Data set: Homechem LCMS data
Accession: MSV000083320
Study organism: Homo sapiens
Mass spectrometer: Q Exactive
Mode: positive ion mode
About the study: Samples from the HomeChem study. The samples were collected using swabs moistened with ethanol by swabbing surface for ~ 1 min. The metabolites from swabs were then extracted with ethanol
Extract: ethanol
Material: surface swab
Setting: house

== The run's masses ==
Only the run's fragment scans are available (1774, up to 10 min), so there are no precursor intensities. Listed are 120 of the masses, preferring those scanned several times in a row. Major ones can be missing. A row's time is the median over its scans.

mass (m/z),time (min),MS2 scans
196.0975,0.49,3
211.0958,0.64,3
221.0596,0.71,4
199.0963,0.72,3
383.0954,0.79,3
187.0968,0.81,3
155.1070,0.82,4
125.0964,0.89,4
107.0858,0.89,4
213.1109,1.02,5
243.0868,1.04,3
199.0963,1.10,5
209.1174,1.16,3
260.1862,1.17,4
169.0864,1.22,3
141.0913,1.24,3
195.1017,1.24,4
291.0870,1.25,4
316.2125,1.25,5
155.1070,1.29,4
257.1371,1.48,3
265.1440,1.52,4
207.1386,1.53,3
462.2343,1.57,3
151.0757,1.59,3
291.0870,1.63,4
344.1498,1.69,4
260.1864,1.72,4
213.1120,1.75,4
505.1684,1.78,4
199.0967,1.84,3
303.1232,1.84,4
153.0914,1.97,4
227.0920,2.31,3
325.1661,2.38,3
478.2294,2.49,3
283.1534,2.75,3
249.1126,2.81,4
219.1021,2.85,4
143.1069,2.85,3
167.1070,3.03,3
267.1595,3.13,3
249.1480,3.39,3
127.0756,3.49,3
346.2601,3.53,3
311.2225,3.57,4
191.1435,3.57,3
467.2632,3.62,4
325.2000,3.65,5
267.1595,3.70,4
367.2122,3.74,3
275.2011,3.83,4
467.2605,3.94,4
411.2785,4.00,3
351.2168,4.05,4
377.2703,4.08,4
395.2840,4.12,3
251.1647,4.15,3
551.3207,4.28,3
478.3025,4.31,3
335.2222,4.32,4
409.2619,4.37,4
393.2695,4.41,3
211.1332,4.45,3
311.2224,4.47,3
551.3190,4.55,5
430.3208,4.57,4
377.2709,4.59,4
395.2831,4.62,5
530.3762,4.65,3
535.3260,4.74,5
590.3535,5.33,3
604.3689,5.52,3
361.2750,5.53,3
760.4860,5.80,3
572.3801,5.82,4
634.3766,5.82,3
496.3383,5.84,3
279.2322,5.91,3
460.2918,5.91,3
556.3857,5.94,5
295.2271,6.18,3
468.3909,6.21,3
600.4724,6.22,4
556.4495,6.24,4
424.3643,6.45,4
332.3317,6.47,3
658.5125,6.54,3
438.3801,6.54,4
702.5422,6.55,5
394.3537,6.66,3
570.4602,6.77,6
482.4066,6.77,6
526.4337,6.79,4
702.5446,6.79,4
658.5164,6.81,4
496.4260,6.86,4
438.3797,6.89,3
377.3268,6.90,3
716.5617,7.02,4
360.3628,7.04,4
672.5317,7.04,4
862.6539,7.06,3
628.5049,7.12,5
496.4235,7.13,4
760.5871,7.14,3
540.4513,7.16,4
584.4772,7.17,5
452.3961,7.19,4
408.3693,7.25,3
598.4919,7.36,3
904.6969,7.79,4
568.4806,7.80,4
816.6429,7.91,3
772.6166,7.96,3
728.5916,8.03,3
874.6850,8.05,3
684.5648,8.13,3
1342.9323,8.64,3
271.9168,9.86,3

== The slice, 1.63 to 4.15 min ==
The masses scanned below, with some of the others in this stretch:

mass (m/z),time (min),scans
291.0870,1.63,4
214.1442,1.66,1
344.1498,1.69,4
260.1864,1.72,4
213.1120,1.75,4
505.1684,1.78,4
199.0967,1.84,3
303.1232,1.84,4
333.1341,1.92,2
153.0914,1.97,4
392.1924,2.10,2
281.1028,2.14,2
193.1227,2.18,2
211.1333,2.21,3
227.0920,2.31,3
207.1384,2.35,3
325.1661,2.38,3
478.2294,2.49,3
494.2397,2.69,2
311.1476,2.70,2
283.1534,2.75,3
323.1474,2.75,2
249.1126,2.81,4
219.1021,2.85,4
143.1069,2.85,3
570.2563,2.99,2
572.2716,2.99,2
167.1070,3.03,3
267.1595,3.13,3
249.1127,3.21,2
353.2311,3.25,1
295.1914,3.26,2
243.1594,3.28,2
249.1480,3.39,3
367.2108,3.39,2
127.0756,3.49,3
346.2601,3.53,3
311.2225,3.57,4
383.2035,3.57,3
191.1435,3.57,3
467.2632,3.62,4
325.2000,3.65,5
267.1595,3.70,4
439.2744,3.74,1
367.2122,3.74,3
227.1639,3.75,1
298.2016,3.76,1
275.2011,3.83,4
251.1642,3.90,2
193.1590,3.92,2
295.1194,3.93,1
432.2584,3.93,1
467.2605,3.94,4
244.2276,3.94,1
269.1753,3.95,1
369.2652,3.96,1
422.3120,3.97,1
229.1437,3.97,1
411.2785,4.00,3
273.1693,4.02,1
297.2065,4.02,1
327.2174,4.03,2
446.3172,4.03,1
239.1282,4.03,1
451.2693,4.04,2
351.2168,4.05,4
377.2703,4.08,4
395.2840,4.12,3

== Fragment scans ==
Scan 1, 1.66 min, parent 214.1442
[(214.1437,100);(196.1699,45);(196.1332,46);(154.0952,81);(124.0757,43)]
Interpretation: Ion C11H20NO3+, likely [M+H]+ of C11H19NO3; structure open.

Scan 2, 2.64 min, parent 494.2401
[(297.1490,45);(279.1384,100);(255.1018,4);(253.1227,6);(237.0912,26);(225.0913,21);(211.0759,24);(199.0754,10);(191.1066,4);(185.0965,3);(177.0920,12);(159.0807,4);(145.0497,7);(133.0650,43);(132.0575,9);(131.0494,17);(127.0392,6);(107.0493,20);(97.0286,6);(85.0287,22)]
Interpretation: Ion C25H36NO9+, likely [M+NH4]+ of C25H32O9; structure open.
Candidates for C25H32O9 [M+NH4]+, with the chance of each:
  OCC1OC(Oc2ccc3cc2Oc2ccc(cc2)CCC(O)CC(O)CC3)C(O)C(O)C1O (in silico) (0.10)
  other (0.90)
Peaks:
  m/z 85.0287 C4H5O2+
  m/z 97.0286 C5H5O2+
  m/z 107.0493 C7H7O+
  m/z 127.0392 C6H7O3+
  m/z 131.0494 C9H7O+
  m/z 133.0650 C9H9O+
  m/z 145.0497 C6H9O4+
  m/z 177.0920 C11H13O2+
  m/z 199.0754 C13H11O2+
  m/z 211.0759 C14H11O2+
  m/z 225.0913 C15H13O2+
  m/z 237.0912 C16H13O2+
  m/z 253.1227 C17H17O2+
  m/z 297.1490 C19H21O3+

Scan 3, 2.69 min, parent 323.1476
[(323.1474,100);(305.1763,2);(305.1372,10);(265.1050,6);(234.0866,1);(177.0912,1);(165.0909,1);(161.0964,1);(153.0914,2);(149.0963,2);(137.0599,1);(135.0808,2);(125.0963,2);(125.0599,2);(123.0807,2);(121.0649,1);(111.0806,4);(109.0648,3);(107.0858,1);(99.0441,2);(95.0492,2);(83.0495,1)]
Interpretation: Ion C15H24NaO6+, likely [M+Na]+ of C15H24O6; structure open. This scan alone may not settle the call.
Peaks:
  m/z 83.0495 C5H7O+
  m/z 95.0492 C6H7O+
  m/z 99.0441 C5H7O2+
  m/z 107.0858 C8H11+
  m/z 109.0648 C7H9O+
  m/z 111.0806 C7H11O+
  m/z 121.0649 C8H9O+
  m/z 125.0599 C7H9O2+
  m/z 137.0599 C8H9O2+
  m/z 149.0963 C10H13O+
  m/z 153.0914 C9H13O2+
  m/z 161.0964 C11H13O+
  m/z 165.0909 C10H13O2+
  m/z 177.0912 C11H13O2+
  m/z 234.0866 C11H15NaO4+•
  m/z 265.1050 C12H18NaO5+ loss of C3H6O
  m/z 305.1372 C15H22NaO5+ loss of H2O
  m/z 323.1474 C15H24NaO6+ (precursor)

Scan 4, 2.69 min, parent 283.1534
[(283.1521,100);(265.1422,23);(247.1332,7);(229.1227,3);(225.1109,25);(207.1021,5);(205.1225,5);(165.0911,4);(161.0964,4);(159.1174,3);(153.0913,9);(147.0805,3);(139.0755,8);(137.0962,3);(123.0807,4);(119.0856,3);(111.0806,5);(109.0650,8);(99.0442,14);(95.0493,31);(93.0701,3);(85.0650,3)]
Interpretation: Precursor loses H2O to 265.1422, 2 H2O to 247.1332, 3 H2O to 229.1227, C6H10O4 to 137.0962. By mass alone: 159.1174 C12H15+, 137.0962 C9H13O+, 119.0856 C9H11+, 111.0806 C7H11O+, 109.0650 C7H9O+, 99.0442 C5H7O2+, 95.0493 C6H7O+, 93.0701 C7H9+, 85.0650 C5H9O+.

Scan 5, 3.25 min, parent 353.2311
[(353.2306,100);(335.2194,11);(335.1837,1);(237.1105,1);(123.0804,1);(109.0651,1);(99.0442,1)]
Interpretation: Ion C18H34NaO5+, likely [M+Na]+ of C18H34O5; structure open.
Peaks:
  m/z 99.0442 C5H7O2+
  m/z 109.0651 C7H9O+
  m/z 237.1105 C11H18NaO4+
  m/z 335.2194 C18H32NaO4+ loss of H2O
  m/z 353.2306 C18H34NaO5+ (precursor)

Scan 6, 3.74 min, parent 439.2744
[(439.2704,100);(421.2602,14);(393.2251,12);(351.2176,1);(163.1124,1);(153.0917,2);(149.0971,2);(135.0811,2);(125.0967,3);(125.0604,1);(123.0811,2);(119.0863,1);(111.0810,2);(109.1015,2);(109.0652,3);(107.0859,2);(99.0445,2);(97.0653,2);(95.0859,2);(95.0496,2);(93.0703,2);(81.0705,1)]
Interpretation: By mass alone: 163.1124 C11H15O+, 153.0917 C9H13O2+, 125.0604 C7H9O2+, 119.0863 C9H11+, 111.0810 C7H11O+, 109.1015 C8H13+, 109.0652 C7H9O+, 107.0859 C8H11+, 99.0445 C5H7O2+, 97.0653 C6H9O+, 95.0859 C7H11+, 95.0496 C6H7O+, 93.0703 C7H9+, 81.0705 C6H9+.

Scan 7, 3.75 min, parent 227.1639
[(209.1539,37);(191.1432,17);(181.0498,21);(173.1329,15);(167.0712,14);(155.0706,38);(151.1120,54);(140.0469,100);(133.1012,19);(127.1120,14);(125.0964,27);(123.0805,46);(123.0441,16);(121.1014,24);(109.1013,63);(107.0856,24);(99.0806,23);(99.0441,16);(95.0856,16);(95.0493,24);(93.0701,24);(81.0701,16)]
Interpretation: Ion C13H23O3+, likely [M+H]+ of C13H22O3; structure open.
Candidates for C13H22O3 [M+H]+, with the chance of each:
  6,6-dimethyl-2,5,10-undecanetrione, CC(=O)CCCC(C)(C)C(=O)CCC(C)=O (0.19)
  other (0.81)
Peaks:
  m/z 81.0701 C6H9+
  m/z 93.0701 C7H9+
  m/z 95.0493 C6H7O+
  m/z 95.0856 C7H11+
  m/z 99.0441 C5H7O2+
  m/z 99.0806 C6H11O+
  m/z 107.0856 C8H11+
  m/z 109.1013 C8H13+
  m/z 121.1014 C9H13+
  m/z 123.0441 C7H7O2+
  m/z 127.1120 C8H15O+
  m/z 133.1012 C10H13+
  m/z 151.1120 C10H15O+ loss of C3H8O2
  m/z 155.0706 C8H11O3+ loss of C5H12
  m/z 173.1329 C13H17+ loss of 3 H2O
  m/z 191.1432 C13H19O+ loss of 2 H2O
  m/z 209.1539 C13H21O2+ loss of H2O

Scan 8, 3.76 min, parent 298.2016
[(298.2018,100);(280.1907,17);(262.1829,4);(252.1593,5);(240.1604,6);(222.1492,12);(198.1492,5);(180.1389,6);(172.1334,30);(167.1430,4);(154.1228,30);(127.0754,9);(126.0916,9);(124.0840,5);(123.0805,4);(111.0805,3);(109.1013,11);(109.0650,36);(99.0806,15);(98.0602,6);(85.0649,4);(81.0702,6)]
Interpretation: The ion is C16H28NO4+.
Peaks:
  m/z 81.0702 C6H9+
  m/z 85.0649 C5H9O+
  m/z 98.0602 C5H8NO+
  m/z 99.0806 C6H11O+
  m/z 109.0650 C7H9O+
  m/z 109.1013 C8H13+
  m/z 111.0805 C7H11O+
  m/z 126.0916 C7H12NO+
  m/z 127.0754 C7H11O2+
  m/z 154.1228 C9H16NO+
  m/z 167.1430 C11H19O+
  m/z 172.1334 C9H18NO2+
  m/z 180.1389 C11H18NO+
  m/z 198.1492 C11H20NO2+
  m/z 222.1492 C13H20NO2+ loss of C3H8O2
  m/z 240.1604 C13H22NO3+ loss of C3H6O
  m/z 252.1593 C14H22NO3+ loss of C2H6O
  m/z 280.1907 C16H26NO3+ loss of H2O
  m/z 298.2018 C16H28NO4+ (precursor)

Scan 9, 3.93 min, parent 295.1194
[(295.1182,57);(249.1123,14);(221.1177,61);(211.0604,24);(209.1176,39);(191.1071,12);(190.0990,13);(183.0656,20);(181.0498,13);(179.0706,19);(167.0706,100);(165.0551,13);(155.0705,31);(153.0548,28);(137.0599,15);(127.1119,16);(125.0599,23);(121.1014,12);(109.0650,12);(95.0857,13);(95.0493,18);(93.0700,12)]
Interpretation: Ion formula probably C15H19O6+.
Candidates for C15H18O6 [M+H]+, with the chance of each:
  Tutin, C=C(C)C1C2OC(=O)C1C1(O)C3OC3C3(CO3)C1(C)C2O (0.12)
  Corianin, C=C(C)C1C2OC(=O)C1C1(O)C3OC3C3(O)COC2C31C (0.04)
  other (0.84)
Peaks:
  m/z 93.0700 C7H9+
  m/z 95.0493 C6H7O+
  m/z 95.0857 C7H11+
  m/z 109.0650 C7H9O+
  m/z 121.1014 C9H13+
  m/z 125.0599 C7H9O2+
  m/z 127.1119 C8H15O+
  m/z 137.0599 C8H9O2+
  m/z 153.0548 C8H9O3+
  m/z 155.0705 C8H11O3+
  m/z 165.0551 C9H9O3+
  m/z 167.0706 C9H11O3+
  m/z 179.0706 C10H11O3+
  m/z 181.0498 C9H9O4+
  m/z 183.0656 C9H11O4+
  m/z 190.0990 C12H14O2+•
  m/z 191.1071 C12H15O2+
  m/z 209.1176 C12H17O3+ loss of C3H2O3
  m/z 211.0604 C10H11O5+ loss of C5H8O
  m/z 221.1177 C13H17O3+ loss of C2H2O3
  m/z 249.1123 C14H17O4+ loss of CH2O2
  m/z 295.1182 C15H19O6+ (precursor)

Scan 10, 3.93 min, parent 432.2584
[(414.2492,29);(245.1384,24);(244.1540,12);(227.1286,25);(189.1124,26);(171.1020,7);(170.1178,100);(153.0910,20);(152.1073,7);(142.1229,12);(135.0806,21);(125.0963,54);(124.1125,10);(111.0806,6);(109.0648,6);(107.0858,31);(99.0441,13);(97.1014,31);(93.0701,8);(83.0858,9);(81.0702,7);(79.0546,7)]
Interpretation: Ion C21H38NO8+, likely [M+H]+ of C21H37NO8; structure open.
Peaks:
  m/z 79.0546 C6H7+
  m/z 81.0702 C6H9+
  m/z 83.0858 C6H11+
  m/z 93.0701 C7H9+
  m/z 97.1014 C7H13+
  m/z 99.0441 C5H7O2+
  m/z 107.0858 C8H11+
  m/z 109.0648 C7H9O+
  m/z 111.0806 C7H11O+
  m/z 124.1125 C8H14N+
  m/z 142.1229 C8H16NO+
  m/z 152.1073 C9H14NO+
  m/z 153.0910 C9H13O2+
  m/z 170.1178 C9H16NO2+
  m/z 171.1020 C9H15O3+
  m/z 189.1124 C9H17O4+
  m/z 227.1286 C12H19O4+
  m/z 244.1540 C12H22NO4+
  m/z 245.1384 C12H21O5+
  m/z 414.2492 C21H36NO7+ loss of H2O

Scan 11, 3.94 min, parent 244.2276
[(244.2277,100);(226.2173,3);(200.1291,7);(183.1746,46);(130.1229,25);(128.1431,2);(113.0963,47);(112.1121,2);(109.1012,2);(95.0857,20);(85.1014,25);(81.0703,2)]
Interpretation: Ion C14H30NO2+, likely [M+H]+ of C14H29NO2; structure open.
Candidates for C14H29NO2 [M+H]+, with the chance of each:
  CCCCCCC(=O)CCCCCNCCO (in silico) (0.12)
  other (0.88)
Peaks:
  m/z 81.0703 C6H9+
  m/z 85.1014 C6H13+
  m/z 95.0857 C7H11+
  m/z 113.0963 C7H13O+
  m/z 128.1431 C8H18N+
  m/z 130.1229 C7H16NO+
  m/z 183.1746 C12H23O+ loss of C2H7NO
  m/z 226.2173 C14H28NO+ loss of H2O
  m/z 244.2277 C14H30NO2+ (precursor)

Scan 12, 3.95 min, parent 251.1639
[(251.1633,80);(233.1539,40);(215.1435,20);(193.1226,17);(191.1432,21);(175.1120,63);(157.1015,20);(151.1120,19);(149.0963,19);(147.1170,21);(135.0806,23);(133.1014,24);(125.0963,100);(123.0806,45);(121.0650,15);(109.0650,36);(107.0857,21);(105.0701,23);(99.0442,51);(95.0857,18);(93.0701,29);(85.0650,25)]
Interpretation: The ion is C15H23O3+.
Peaks:
  m/z 85.0650 C5H9O+
  m/z 93.0701 C7H9+
  m/z 95.0857 C7H11+
  m/z 99.0442 C5H7O2+
  m/z 105.0701 C8H9+
  m/z 107.0857 C8H11+
  m/z 109.0650 C7H9O+
  m/z 121.0650 C8H9O+
  m/z 133.1014 C10H13+
  m/z 147.1170 C11H15+
  m/z 149.0963 C10H13O+
  m/z 151.1120 C10H15O+
  m/z 157.1015 C12H13+
  m/z 175.1120 C12H15O+ loss of C3H8O2
  m/z 191.1432 C13H19O+ loss of C2H4O2
  m/z 193.1226 C12H17O2+ loss of C3H6O
  m/z 215.1435 C15H19O+ loss of 2 H2O
  m/z 233.1539 C15H21O2+ loss of H2O
  m/z 251.1633 C15H23O3+ (precursor)

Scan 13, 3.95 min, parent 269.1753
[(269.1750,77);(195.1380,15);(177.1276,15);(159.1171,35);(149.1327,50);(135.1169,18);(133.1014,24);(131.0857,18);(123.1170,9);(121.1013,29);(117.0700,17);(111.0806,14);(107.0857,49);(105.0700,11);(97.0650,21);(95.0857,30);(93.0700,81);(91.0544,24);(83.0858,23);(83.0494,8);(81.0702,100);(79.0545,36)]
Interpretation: The ion is C15H25O4+.
Peaks:
  m/z 79.0545 C6H7+
  m/z 81.0702 C6H9+
  m/z 83.0494 C5H7O+
  m/z 83.0858 C6H11+
  m/z 91.0544 C7H7+
  m/z 93.0700 C7H9+
  m/z 95.0857 C7H11+
  m/z 97.0650 C6H9O+
  m/z 105.0700 C8H9+
  m/z 107.0857 C8H11+
  m/z 111.0806 C7H11O+
  m/z 117.0700 C9H9+
  m/z 121.1013 C9H13+
  m/z 123.1170 C9H15+
  m/z 131.0857 C10H11+
  m/z 133.1014 C10H13+
  m/z 135.1169 C10H15+
  m/z 149.1327 C11H17+
  m/z 159.1171 C12H15+
  m/z 177.1276 C12H17O+ loss of C3H8O3
  m/z 195.1380 C12H19O2+ loss of C3H6O2
  m/z 269.1750 C15H25O4+ (precursor)

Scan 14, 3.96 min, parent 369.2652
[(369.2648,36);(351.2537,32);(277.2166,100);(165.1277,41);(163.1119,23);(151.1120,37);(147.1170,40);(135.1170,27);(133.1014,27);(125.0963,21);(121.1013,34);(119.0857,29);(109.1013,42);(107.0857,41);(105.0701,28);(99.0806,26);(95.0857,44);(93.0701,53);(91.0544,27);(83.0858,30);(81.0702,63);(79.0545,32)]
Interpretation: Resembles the [M+H]+ spectrum of MG 18:2 (m/z 355.2843); the precursor differs by +O -H2. Ion C21H37O5+, neutral C21H36O5. The formula is firmer than the structure.
Peaks:
  m/z 79.0545 C6H7+
  m/z 81.0702 C6H9+
  m/z 83.0858 C6H11+
  m/z 91.0544 C7H7+
  m/z 93.0701 C7H9+
  m/z 95.0857 C7H11+
  m/z 99.0806 C6H11O+
  m/z 105.0701 C8H9+
  m/z 107.0857 C8H11+
  m/z 109.1013 C8H13+
  m/z 119.0857 C9H11+
  m/z 121.1013 C9H13+
  m/z 133.1014 C10H13+
  m/z 135.1170 C10H15+
  m/z 147.1170 C11H15+
  m/z 151.1120 C10H15O+
  m/z 163.1119 C11H15O+
  m/z 165.1277 C11H17O+
  m/z 277.2166 C18H29O2+ loss of C3H8O3
  m/z 351.2537 C21H35O4+ loss of H2O
  m/z 369.2648 C21H37O5+ (precursor)

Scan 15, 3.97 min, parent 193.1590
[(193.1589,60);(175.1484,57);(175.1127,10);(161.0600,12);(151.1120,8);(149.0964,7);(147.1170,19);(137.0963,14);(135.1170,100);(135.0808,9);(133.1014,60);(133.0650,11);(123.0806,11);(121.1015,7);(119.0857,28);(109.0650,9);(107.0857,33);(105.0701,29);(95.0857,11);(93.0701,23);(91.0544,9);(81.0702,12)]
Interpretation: The ion is C13H21O+.
Peaks:
  m/z 81.0702 C6H9+
  m/z 91.0544 C7H7+
  m/z 93.0701 C7H9+
  m/z 95.0857 C7H11+ loss of C6H10O
  m/z 105.0701 C8H9+ loss of C5H12O
  m/z 107.0857 C8H11+ loss of C5H10O
  m/z 109.0650 C7H9O+ loss of C6H12
  m/z 119.0857 C9H11+ loss of C4H10O
  m/z 121.1015 C9H13+ loss of C4H8O
  m/z 133.1014 C10H13+ loss of C3H8O
  m/z 135.1170 C10H15+ loss of C3H6O
  m/z 137.0963 C9H13O+ loss of C4H8
  m/z 147.1170 C11H15+ loss of C2H6O
  m/z 149.0964 C10H13O+ loss of C3H8
  m/z 151.1120 C10H15O+ loss of C3H6
  m/z 175.1484 C13H19+ loss of H2O
  m/z 193.1589 C13H21O+ (precursor)

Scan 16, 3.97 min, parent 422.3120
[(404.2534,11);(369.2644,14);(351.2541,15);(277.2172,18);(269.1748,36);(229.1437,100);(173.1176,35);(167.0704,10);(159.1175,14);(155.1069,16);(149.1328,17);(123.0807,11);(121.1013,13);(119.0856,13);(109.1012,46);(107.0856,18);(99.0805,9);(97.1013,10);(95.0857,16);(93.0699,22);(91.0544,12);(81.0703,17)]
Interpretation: Likely the lipid MG 18:1;O3 (C21H40O7, [M+NH4]+).
Peaks:
  m/z 81.0703 C6H9+
  m/z 91.0544 C7H7+
  m/z 93.0699 C7H9+
  m/z 95.0857 C7H11+
  m/z 97.1013 C7H13+
  m/z 99.0805 C6H11O+
  m/z 107.0856 C8H11+
  m/z 109.1012 C8H13+
  m/z 119.0856 C9H11+
  m/z 121.1013 C9H13+
  m/z 149.1328 C11H17+
  m/z 155.1069 C9H15O2+
  m/z 159.1175 C12H15+
  m/z 167.0704 C9H11O3+
  m/z 173.1176 C9H17O3+
  m/z 229.1437 C12H21O4+
  m/z 277.2172 C18H29O2+
  m/z 351.2541 C21H35O4+
  m/z 369.2644 C21H37O5+ loss of 2 H2O + NH3

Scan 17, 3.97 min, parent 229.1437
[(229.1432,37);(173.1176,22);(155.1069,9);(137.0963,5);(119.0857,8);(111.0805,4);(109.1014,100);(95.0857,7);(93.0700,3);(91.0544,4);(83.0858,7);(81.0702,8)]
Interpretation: Ion C12H21O4+, likely [M+H]+ of C12H20O4; structure open.
Peaks:
  m/z 81.0702 C6H9+
  m/z 83.0858 C6H11+
  m/z 91.0544 C7H7+
  m/z 95.0857 C7H11+
  m/z 109.1014 C8H13+
  m/z 111.0805 C7H11O+
  m/z 119.0857 C9H11+
  m/z 137.0963 C9H13O+ loss of C3H8O3
  m/z 155.1069 C9H15O2+ loss of C3H6O2
  m/z 173.1176 C9H17O3+ loss of C3H4O
  m/z 229.1432 C12H21O4+ (precursor)

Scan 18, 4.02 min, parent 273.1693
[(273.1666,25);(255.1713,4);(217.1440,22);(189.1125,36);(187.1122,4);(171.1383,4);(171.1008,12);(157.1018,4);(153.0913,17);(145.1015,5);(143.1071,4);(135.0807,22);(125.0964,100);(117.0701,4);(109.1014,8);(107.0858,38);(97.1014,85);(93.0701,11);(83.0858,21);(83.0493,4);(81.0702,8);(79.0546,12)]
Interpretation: Ion C14H25O5+, likely [M+H]+ of C14H24O5; structure open.
Peaks:
  m/z 79.0546 C6H7+
  m/z 81.0702 C6H9+
  m/z 83.0858 C6H11+
  m/z 93.0701 C7H9+
  m/z 97.1014 C7H13+
  m/z 107.0858 C8H11+
  m/z 109.1014 C8H13+
  m/z 117.0701 C9H9+
  m/z 143.1071 C8H15O2+
  m/z 145.1015 C11H13+
  m/z 153.0913 C9H13O2+
  m/z 171.1383 C10H19O2+
  m/z 189.1125 C9H17O4+ loss of C5H8O
  m/z 217.1440 C11H21O4+ loss of C3H4O

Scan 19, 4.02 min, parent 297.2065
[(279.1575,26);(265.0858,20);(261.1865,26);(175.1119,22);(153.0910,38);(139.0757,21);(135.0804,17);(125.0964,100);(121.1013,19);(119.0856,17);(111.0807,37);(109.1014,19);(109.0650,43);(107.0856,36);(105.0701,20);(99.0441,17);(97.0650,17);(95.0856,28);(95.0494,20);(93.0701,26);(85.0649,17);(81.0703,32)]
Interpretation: Ion formula probably C17H29O4+.
Peaks:
  m/z 81.0703 C6H9+
  m/z 85.0649 C5H9O+
  m/z 93.0701 C7H9+
  m/z 95.0494 C6H7O+
  m/z 95.0856 C7H11+
  m/z 97.0650 C6H9O+
  m/z 99.0441 C5H7O2+
  m/z 105.0701 C8H9+
  m/z 107.0856 C8H11+
  m/z 109.0650 C7H9O+
  m/z 109.1014 C8H13+
  m/z 111.0807 C7H11O+
  m/z 119.0856 C9H11+
  m/z 121.1013 C9H13+
  m/z 139.0757 C8H11O2+
  m/z 153.0910 C9H13O2+

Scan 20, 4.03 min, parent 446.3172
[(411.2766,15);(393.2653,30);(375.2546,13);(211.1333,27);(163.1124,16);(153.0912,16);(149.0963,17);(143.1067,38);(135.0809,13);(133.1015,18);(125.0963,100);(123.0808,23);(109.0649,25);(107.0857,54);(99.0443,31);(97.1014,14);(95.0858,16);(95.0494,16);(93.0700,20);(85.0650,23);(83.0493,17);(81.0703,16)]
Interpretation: By mass alone: 163.1124 C11H15O+, 149.0963 C10H13O+, 143.1067 C8H15O2+, 133.1015 C10H13+, 109.0649 C7H9O+, 107.0857 C8H11+, 99.0443 C5H7O2+, 97.1014 C7H13+, 95.0858 C7H11+, 95.0494 C6H7O+, 93.0700 C7H9+, 85.0650 C5H9O+, 83.0493 C5H7O+, 81.0703 C6H9+.

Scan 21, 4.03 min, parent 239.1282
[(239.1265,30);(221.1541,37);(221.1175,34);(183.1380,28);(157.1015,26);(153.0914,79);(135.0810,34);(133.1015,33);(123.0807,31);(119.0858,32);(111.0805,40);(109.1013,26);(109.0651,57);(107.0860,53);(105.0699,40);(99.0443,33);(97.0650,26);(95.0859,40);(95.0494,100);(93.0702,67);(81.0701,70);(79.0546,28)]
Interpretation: The ion is C13H19O4+.
Peaks:
  m/z 79.0546 C6H7+
  m/z 81.0701 C6H9+
  m/z 93.0702 C7H9+
  m/z 95.0494 C6H7O+
  m/z 95.0859 C7H11+
  m/z 97.0650 C6H9O+
  m/z 99.0443 C5H7O2+
  m/z 105.0699 C8H9+
  m/z 107.0860 C8H11+
  m/z 109.0651 C7H9O+
  m/z 109.1013 C8H13+
  m/z 111.0805 C7H11O+
  m/z 119.0858 C9H11+
  m/z 133.1015 C10H13+
  m/z 153.0914 C9H13O2+ loss of C4H6O2
  m/z 157.1015 C12H13+
  m/z 183.1380 C11H19O2+ loss of C2O2
  m/z 221.1175 C13H17O3+ loss of H2O
  m/z 239.1265 C13H19O4+ (precursor)

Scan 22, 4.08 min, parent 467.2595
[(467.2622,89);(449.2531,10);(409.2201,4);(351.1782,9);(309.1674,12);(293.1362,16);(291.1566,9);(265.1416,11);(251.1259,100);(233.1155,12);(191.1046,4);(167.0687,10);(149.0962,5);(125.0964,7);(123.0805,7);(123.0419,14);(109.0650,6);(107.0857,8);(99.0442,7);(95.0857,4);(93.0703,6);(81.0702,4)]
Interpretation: By mass alone: 109.0650 C7H9O+, 107.0857 C8H11+, 99.0442 C5H7O2+, 93.0703 C7H9+.

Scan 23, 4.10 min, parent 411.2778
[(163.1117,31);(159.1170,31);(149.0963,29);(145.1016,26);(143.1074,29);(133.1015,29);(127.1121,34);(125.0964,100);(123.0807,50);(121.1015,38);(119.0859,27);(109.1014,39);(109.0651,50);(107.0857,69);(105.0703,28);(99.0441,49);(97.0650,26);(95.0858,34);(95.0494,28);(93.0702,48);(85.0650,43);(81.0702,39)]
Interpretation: By mass alone: 163.1117 C11H15O+, 159.1170 C12H15+, 149.0963 C10H13O+, 145.1016 C11H13+, 143.1074 C8H15O2+, 133.1015 C10H13+, 127.1121 C8H15O+, 121.1015 C9H13+, 119.0859 C9H11+, 109.1014 C8H13+, 109.0651 C7H9O+, 107.0857 C8H11+, 105.0703 C8H9+, 99.0441 C5H7O2+, 97.0650 C6H9O+, 95.0858 C7H11+, 95.0494 C6H7O+, 93.0702 C7H9+, 85.0650 C5H9O+, 81.0702 C6H9+.

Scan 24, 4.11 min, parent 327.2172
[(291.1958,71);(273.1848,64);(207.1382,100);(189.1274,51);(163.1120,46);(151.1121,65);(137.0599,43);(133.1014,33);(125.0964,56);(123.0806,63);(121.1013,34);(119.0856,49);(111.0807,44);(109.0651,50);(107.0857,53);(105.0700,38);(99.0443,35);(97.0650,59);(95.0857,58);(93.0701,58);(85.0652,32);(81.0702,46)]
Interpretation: Ion C18H31O5+, likely [M+H]+ of C18H30O5; structure open.
Peaks:
  m/z 81.0702 C6H9+
  m/z 85.0652 C5H9O+
  m/z 93.0701 C7H9+
  m/z 95.0857 C7H11+
  m/z 97.0650 C6H9O+
  m/z 99.0443 C5H7O2+
  m/z 105.0700 C8H9+
  m/z 107.0857 C8H11+
  m/z 109.0651 C7H9O+
  m/z 111.0807 C7H11O+
  m/z 119.0856 C9H11+
  m/z 121.1013 C9H13+
  m/z 133.1014 C10H13+
  m/z 137.0599 C8H9O2+
  m/z 151.1121 C10H15O+
  m/z 163.1120 C11H15O+
  m/z 207.1382 C13H19O2+
  m/z 273.1848 C18H25O2+ loss of 3 H2O
  m/z 291.1958 C18H27O3+ loss of 2 H2O

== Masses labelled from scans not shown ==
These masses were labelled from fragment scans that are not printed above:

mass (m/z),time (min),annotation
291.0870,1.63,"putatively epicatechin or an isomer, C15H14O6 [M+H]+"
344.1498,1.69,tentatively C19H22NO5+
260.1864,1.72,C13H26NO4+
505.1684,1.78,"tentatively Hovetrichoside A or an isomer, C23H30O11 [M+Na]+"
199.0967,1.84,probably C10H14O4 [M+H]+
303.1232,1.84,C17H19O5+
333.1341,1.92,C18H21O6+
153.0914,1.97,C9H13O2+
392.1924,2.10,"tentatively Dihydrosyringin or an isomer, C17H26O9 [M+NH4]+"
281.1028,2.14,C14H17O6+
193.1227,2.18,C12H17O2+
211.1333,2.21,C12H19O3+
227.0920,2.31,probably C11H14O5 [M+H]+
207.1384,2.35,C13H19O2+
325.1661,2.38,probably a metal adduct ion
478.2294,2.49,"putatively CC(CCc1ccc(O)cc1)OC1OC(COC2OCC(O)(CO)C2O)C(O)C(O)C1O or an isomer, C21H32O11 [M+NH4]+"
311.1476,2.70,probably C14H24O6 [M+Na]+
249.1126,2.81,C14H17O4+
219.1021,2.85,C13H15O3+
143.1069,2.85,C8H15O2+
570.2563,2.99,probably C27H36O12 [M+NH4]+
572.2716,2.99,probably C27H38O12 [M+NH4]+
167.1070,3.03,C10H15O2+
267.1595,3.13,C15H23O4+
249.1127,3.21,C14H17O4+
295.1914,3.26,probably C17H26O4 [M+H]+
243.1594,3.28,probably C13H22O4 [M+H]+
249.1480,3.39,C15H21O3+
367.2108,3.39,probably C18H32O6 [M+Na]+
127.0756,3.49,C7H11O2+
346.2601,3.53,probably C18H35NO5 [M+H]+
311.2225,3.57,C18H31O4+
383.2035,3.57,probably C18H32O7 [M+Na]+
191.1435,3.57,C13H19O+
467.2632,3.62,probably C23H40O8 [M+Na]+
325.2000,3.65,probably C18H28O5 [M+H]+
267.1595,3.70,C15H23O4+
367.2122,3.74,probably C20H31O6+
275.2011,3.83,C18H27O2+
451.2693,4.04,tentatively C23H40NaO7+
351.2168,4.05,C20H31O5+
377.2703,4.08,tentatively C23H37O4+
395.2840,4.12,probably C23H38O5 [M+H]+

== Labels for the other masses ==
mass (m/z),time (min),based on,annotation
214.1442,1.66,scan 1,probably C11H19NO3 [M+H]+
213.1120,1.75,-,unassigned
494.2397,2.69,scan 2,probably C25H32O9 [M+NH4]+
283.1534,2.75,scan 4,unassigned
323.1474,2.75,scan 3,probably C15H24O6 [M+Na]+
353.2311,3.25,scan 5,probably C18H34O5 [M+Na]+
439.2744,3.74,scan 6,unassigned
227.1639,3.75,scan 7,probably C13H22O3 [M+H]+
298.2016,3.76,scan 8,C16H28NO4+
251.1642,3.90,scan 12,C15H23O3+
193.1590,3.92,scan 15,C13H21O+
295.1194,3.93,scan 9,tentatively C15H19O6+
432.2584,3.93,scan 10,probably C21H37NO8 [M+H]+
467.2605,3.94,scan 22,unassigned
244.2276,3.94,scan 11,probably C14H29NO2 [M+H]+
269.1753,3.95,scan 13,C15H25O4+
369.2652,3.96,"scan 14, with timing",probably [M+H-2H2O]+ of the molecule that gives 422.3120 (likely MG 18:1;O3)
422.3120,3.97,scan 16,"likely MG 18:1;O3, C21H40O7 [M+NH4]+"
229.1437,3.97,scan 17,probably C12H20O4 [M+H]+
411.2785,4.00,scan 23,unassigned
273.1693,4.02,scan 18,probably C14H24O5 [M+H]+
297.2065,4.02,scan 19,tentatively C17H29O4+
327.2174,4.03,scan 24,probably C18H30O5 [M+H]+
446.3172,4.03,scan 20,unassigned
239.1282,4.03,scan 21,C13H19O4+

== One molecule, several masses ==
- At 3.97 min, 2 masses probably come from one molecule, likely MG 18:1;O3 (C21H40O7): 422.3120 [M+NH4]+ and 369.2652 [M+H-2H2O]+.